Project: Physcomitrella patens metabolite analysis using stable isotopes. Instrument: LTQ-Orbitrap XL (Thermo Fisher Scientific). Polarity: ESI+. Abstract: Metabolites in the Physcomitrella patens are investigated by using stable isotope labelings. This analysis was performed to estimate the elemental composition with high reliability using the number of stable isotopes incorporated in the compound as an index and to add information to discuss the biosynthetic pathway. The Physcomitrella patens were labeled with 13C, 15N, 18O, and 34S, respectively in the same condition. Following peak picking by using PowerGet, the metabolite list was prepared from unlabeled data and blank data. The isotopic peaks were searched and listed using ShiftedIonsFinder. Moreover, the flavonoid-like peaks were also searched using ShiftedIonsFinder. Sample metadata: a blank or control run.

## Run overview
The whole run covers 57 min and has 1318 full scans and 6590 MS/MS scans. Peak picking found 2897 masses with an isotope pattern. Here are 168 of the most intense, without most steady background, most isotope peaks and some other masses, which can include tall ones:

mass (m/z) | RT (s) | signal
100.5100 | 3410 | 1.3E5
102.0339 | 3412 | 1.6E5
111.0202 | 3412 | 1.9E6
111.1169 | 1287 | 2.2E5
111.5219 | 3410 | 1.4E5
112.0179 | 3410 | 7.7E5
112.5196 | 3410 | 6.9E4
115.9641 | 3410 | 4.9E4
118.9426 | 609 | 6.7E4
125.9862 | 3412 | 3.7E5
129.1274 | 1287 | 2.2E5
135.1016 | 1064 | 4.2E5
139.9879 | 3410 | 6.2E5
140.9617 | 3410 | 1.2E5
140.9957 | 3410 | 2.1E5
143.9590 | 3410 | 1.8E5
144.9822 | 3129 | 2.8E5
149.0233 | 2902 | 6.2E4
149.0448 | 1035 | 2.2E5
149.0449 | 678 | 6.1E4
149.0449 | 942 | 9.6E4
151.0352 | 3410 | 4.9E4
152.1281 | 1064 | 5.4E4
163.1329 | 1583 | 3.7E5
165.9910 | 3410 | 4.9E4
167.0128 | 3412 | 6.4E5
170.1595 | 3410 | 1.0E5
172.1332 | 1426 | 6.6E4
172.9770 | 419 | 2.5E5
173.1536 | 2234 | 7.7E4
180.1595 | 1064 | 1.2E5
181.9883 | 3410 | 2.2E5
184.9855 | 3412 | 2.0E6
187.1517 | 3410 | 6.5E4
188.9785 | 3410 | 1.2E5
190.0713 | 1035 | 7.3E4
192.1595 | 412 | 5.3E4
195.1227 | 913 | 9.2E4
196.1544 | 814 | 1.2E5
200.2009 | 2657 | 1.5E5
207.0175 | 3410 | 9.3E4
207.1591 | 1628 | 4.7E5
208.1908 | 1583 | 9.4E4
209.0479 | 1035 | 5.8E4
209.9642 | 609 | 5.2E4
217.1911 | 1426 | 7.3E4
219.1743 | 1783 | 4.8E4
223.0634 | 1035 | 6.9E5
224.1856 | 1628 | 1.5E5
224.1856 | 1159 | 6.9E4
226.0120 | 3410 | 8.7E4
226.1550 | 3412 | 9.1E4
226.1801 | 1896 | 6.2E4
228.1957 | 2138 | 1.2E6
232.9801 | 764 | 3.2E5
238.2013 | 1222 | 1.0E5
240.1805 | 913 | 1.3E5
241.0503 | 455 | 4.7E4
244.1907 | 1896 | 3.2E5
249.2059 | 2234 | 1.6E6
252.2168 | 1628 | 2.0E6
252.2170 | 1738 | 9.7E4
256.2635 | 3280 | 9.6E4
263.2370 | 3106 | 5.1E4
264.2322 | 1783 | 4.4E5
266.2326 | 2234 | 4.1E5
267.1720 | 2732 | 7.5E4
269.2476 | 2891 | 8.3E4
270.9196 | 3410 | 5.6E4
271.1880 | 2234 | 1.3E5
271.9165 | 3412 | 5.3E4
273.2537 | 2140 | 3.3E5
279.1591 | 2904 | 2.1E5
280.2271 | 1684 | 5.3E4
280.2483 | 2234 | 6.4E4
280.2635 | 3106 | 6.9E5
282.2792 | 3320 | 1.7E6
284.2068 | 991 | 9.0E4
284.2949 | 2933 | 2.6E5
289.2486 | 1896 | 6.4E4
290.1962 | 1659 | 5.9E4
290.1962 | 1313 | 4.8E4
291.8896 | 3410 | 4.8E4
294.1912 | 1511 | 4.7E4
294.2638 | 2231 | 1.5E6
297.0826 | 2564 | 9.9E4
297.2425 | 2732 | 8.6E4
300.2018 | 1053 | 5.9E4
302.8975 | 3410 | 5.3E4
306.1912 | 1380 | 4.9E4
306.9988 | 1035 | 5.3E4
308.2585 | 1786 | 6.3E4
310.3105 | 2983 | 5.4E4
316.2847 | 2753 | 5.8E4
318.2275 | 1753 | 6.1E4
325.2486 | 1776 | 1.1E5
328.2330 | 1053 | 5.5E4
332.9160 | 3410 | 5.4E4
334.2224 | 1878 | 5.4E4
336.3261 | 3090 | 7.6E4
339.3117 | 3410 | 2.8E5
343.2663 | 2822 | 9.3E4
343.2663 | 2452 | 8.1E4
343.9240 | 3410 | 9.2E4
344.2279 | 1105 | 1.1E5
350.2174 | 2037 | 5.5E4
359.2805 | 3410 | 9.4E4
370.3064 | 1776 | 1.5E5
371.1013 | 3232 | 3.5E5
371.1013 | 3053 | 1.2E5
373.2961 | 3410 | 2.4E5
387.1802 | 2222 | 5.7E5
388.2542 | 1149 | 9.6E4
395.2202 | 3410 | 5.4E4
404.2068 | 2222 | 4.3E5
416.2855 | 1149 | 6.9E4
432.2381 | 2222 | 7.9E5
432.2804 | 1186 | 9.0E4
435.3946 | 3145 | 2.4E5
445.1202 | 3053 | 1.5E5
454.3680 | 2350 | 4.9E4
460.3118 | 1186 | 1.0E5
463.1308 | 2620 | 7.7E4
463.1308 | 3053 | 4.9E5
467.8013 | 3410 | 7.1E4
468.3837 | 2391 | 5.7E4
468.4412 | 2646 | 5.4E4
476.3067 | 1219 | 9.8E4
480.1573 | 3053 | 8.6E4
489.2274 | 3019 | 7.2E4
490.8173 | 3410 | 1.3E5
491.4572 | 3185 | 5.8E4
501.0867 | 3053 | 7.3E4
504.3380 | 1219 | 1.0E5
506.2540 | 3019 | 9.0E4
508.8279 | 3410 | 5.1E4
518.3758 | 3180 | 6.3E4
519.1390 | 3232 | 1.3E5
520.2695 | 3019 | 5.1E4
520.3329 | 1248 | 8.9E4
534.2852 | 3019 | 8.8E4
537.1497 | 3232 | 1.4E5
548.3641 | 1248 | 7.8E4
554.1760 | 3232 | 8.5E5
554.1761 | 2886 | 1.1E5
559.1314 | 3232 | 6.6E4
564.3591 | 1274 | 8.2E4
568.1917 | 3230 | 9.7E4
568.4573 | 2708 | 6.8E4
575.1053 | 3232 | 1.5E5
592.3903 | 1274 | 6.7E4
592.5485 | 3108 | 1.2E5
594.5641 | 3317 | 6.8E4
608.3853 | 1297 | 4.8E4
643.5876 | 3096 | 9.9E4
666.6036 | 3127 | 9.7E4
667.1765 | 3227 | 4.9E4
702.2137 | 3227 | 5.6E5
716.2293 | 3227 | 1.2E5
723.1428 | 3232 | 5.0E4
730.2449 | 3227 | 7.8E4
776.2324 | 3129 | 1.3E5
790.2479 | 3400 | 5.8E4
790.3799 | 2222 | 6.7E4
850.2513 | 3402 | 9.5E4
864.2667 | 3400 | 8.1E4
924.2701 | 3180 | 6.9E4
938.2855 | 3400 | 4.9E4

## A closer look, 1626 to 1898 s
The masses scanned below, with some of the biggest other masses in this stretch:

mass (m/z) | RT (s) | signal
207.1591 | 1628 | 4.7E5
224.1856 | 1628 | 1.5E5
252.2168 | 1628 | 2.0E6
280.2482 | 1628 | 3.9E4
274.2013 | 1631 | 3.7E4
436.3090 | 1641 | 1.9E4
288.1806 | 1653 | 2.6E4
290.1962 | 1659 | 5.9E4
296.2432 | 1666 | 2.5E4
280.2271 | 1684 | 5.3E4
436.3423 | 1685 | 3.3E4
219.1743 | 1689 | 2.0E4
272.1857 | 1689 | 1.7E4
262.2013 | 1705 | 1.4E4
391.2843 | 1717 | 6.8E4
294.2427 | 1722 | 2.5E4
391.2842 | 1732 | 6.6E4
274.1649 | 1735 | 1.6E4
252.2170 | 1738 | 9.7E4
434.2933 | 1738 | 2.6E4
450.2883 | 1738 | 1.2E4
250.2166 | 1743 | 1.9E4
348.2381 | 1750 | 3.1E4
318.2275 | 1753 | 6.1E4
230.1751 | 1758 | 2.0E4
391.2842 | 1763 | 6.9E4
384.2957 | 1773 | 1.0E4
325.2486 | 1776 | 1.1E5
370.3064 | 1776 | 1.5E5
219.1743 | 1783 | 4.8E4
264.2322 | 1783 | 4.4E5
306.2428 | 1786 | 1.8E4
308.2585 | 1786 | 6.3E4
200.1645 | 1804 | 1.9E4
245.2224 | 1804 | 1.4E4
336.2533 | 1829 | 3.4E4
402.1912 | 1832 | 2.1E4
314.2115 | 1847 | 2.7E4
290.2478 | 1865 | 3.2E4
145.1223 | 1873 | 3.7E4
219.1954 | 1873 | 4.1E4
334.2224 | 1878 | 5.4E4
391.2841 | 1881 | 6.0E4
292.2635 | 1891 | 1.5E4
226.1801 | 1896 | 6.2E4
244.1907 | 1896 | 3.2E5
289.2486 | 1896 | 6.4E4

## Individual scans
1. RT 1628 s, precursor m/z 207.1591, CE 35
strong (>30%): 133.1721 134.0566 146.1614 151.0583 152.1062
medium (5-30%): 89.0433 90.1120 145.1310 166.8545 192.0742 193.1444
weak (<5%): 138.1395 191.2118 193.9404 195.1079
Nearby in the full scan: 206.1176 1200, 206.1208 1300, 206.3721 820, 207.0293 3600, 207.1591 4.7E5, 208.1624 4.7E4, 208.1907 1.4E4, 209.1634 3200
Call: Ion formula probably C10H23O4+. A better scan would help confirm this. Some main peaks are unassigned, so the spectrum may be mixed.

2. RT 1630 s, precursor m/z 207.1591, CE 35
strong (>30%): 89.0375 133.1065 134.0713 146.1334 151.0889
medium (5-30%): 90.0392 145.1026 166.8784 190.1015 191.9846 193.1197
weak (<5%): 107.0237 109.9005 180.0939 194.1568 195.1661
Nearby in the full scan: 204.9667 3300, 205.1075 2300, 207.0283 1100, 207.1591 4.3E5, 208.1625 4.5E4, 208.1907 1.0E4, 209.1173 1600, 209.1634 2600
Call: Ion formula probably C10H23O4+. A better scan would help confirm this. Some main peaks are unassigned, so the spectrum may be mixed.

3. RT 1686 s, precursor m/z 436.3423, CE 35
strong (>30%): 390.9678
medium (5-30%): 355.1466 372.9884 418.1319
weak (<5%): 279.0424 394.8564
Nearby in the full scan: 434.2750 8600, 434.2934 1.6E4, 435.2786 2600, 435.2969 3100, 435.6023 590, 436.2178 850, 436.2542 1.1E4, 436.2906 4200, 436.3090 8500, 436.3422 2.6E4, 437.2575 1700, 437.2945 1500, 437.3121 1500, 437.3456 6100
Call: Ion formula probably C26H46NO4+. Some main peaks are unassigned, so the spectrum may be mixed.

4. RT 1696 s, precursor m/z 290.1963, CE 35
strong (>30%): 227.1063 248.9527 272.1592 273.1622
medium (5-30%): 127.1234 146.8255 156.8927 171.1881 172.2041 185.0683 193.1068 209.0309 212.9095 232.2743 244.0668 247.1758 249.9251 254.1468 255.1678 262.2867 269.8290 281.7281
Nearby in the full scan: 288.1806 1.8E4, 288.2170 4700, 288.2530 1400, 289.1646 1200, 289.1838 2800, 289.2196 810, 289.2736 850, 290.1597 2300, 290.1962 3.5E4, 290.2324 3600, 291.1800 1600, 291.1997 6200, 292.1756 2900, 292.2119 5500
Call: Ion formula probably C14H28NO5+. This spectrum alone may not be enough to confirm it. Some main peaks are unassigned, so the spectrum may be mixed.

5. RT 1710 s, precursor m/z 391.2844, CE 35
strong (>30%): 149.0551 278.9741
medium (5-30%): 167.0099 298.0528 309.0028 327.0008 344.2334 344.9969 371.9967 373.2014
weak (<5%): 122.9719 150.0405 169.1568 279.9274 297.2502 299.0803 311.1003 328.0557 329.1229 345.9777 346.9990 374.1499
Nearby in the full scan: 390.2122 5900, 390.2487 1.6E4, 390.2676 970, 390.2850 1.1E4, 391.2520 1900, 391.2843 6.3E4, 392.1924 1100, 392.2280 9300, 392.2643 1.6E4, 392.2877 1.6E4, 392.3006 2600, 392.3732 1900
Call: Ion formula probably C24H39O4+. A better scan would help confirm this. Some main peaks are unassigned, so the spectrum may be mixed.

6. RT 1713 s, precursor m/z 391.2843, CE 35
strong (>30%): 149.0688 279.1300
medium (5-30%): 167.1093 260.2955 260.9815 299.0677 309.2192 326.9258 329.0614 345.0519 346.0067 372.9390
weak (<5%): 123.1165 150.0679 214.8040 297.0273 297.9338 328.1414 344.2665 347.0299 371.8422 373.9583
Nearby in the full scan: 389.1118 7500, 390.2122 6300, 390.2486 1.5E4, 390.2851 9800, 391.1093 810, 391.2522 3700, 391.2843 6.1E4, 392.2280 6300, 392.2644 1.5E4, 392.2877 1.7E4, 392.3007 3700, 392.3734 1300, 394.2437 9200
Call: Ion formula probably C24H39O4+. A better scan would help confirm this. Some main peaks are unassigned, so the spectrum may be mixed.

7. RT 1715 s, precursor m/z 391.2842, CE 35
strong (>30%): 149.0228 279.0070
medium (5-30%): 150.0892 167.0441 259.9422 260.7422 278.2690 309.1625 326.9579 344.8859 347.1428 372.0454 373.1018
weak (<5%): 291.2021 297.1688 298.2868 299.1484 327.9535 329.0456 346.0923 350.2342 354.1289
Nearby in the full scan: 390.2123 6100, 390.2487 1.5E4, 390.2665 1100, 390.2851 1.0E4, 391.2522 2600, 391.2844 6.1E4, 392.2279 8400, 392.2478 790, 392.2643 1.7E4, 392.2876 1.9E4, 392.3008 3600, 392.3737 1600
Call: Ion formula probably C24H39O4+. Some main peaks are unassigned, so the spectrum may be mixed.

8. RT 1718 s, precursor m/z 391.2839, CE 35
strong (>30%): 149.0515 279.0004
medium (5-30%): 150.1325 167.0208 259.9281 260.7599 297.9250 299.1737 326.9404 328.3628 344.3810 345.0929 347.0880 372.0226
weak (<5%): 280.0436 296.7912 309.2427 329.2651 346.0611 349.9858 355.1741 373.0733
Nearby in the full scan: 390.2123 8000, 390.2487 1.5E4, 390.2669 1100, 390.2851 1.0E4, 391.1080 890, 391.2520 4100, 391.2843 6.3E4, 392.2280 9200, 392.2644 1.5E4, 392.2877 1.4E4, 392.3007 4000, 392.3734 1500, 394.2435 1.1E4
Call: Ion formula probably C24H39O4+. A better scan would help confirm this. Some main peaks are unassigned, so the spectrum may be mixed.

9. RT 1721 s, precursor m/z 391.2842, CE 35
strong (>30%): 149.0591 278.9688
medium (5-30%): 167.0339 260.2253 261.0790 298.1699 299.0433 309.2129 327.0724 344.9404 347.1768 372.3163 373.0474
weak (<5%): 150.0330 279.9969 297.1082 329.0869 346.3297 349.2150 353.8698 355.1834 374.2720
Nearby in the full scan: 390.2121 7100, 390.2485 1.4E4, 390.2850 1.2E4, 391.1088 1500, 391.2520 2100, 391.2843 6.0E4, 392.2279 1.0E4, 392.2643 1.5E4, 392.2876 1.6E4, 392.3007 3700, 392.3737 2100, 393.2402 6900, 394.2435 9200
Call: Ion formula probably C24H39O4+. (p = 0.85).
Assigned peaks: 149.0591: C9H9O2+ | 167.0339: C8H7O4+

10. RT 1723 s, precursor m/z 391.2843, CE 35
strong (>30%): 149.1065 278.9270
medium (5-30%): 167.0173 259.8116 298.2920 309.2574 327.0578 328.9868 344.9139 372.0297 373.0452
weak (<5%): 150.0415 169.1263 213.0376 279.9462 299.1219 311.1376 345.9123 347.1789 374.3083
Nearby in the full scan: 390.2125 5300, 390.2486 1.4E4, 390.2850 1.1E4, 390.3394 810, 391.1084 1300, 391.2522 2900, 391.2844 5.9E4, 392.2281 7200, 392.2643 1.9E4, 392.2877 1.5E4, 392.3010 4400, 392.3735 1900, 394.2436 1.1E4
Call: Ion formula probably C24H39O4+. A better scan would help confirm this. Some main peaks are unassigned, so the spectrum may be mixed.

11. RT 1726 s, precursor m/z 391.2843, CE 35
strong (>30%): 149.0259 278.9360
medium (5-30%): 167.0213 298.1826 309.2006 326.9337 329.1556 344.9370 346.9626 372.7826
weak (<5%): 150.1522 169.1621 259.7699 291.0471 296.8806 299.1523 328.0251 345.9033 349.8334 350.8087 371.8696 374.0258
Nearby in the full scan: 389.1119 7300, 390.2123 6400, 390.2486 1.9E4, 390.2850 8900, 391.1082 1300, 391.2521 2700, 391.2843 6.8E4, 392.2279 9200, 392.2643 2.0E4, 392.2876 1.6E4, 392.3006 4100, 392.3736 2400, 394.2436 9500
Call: Ion formula probably C24H39O4+. A better scan would help confirm this. Some main peaks are unassigned, so the spectrum may be mixed.

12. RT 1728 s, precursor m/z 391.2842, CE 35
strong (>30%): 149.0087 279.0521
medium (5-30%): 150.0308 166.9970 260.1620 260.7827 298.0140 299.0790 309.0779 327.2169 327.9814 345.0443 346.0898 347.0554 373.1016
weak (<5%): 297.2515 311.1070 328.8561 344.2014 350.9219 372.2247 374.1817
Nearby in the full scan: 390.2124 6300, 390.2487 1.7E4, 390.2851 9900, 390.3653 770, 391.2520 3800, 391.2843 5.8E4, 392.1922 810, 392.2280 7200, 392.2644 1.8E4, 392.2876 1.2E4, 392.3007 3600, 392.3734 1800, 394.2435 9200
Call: Ion formula probably C24H39O4+. A better scan would help confirm this. Some main peaks are unassigned, so the spectrum may be mixed.

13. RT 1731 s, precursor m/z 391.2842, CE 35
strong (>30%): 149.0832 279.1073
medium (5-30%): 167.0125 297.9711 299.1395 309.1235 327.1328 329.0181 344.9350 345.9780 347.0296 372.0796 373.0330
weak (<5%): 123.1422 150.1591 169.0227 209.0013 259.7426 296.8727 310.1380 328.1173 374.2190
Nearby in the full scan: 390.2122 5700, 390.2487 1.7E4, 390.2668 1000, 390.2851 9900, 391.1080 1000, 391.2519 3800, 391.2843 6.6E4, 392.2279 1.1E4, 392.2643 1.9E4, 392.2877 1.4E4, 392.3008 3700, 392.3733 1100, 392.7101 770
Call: Ion formula probably C24H39O4+. A better scan would help confirm this. Some main peaks are unassigned, so the spectrum may be mixed.

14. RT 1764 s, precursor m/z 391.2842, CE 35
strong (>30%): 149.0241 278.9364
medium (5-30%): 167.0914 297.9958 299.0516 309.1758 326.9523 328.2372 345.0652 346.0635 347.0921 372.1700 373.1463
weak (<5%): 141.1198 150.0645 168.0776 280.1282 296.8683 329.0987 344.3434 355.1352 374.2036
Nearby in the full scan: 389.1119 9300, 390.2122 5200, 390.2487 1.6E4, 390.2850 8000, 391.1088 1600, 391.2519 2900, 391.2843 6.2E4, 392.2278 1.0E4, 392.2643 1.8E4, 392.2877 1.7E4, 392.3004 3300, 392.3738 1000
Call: Ion formula probably C24H39O4+. (p = 0.66).
Assigned peaks: 149.0241: C8H5O3+

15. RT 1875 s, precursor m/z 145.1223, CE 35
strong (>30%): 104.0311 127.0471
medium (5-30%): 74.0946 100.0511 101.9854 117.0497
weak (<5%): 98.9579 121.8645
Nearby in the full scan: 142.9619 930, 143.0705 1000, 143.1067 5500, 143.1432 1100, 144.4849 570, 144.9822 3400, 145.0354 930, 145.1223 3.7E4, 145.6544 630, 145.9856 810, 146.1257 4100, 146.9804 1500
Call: Ion formula probably C8H17O2+. Some main peaks are unassigned, so the spectrum may be mixed.

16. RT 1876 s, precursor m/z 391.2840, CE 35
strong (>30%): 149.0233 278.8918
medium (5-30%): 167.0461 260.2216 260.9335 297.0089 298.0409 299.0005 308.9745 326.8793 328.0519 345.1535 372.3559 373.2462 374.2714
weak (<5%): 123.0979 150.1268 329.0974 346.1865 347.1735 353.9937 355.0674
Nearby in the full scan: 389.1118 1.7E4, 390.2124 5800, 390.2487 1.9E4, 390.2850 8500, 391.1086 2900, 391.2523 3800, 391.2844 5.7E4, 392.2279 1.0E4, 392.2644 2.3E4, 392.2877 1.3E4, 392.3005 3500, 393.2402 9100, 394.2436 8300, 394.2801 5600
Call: Ion formula probably C24H39O4+. Some main peaks are unassigned, so the spectrum may be mixed.

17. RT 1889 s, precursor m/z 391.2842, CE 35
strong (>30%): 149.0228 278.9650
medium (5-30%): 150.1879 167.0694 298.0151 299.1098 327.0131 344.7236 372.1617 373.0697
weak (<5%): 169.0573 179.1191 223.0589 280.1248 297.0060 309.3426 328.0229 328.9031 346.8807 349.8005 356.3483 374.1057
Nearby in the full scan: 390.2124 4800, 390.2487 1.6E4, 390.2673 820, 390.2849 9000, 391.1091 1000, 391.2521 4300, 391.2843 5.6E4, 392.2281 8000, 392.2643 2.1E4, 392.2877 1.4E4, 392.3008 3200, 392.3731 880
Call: Ion formula probably C24H39O4+. (p = 0.69).
Assigned peaks: 149.0228: C8H5O3+ | 167.0694: C9H11O3+

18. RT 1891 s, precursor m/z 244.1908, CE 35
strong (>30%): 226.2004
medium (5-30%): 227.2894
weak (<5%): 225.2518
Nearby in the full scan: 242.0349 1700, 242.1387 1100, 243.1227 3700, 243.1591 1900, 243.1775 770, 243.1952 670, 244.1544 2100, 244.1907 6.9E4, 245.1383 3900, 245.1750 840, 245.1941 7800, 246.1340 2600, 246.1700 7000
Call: Ion formula C13H26NO3+; adduct and structure open. A better scan would help confirm this. Some main peaks are unassigned, so the spectrum may be mixed.

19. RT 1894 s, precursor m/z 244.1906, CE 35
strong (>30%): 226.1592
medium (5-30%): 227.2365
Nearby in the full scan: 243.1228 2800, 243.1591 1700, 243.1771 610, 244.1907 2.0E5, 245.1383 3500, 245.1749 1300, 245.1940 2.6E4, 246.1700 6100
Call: Ion formula C13H26NO3+; adduct and structure open. A better scan would help confirm this. Some main peaks are unassigned, so the spectrum may be mixed.

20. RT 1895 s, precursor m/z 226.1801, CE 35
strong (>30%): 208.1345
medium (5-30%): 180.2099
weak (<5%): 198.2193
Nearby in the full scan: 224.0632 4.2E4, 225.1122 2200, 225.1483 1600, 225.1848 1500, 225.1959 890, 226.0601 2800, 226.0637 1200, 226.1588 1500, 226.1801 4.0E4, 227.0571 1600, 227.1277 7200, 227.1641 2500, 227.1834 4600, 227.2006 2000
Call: Ion formula C13H24NO2+; adduct and structure open. This ion alone may not settle the call. Some main peaks are unassigned, so the spectrum may be mixed.

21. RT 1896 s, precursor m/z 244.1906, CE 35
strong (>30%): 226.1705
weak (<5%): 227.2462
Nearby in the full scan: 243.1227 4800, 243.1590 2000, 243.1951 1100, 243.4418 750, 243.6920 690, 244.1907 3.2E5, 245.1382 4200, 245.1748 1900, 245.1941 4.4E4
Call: Ion formula C13H26NO3+; adduct and structure open. A better scan would help confirm this. Some main peaks are unassigned, so the spectrum may be mixed.

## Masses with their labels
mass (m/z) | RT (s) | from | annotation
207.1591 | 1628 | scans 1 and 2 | tentatively C10H23O4+ (the spectrum may be mixed)
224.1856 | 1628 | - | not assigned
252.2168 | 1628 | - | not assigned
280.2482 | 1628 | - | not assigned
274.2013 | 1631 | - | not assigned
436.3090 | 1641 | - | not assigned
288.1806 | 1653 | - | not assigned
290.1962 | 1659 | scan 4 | tentatively C14H28NO5+ (the spectrum may be mixed)
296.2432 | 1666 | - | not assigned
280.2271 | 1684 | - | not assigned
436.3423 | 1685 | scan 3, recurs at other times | tentatively C26H46NO4+ (the spectrum may be mixed) (perhaps background, or a peak's tail)
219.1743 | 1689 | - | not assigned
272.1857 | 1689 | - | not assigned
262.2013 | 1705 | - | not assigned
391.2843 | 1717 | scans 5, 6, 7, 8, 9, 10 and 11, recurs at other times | tentatively C24H39O4+ (the spectrum may be mixed) (perhaps background, or a peak's tail)
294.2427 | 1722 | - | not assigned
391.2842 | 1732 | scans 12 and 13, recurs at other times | tentatively C24H39O4+ (the spectrum may be mixed) (perhaps background, or a peak's tail)
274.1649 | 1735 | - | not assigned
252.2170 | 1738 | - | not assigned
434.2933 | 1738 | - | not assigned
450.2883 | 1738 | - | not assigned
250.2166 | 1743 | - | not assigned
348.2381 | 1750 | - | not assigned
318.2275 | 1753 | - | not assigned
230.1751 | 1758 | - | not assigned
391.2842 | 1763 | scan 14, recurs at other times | tentatively C24H39O4+ (perhaps background, or a peak's tail)
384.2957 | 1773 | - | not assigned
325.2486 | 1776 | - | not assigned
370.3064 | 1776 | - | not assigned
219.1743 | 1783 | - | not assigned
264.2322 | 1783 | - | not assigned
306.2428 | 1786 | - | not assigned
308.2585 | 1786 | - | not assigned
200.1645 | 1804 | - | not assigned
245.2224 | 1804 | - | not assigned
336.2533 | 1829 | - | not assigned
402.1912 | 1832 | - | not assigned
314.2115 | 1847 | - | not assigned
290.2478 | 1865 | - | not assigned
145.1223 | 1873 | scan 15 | tentatively C8H17O2+ (the spectrum may be mixed)
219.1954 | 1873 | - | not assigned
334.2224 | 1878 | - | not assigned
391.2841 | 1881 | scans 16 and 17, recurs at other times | tentatively C24H39O4+ (the spectrum may be mixed) (perhaps background, or a peak's tail)
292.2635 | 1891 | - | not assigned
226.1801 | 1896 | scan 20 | probably C13H24NO2+ (the spectrum may be mixed)
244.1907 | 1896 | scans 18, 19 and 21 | probably C13H26NO3+ (the spectrum may be mixed)
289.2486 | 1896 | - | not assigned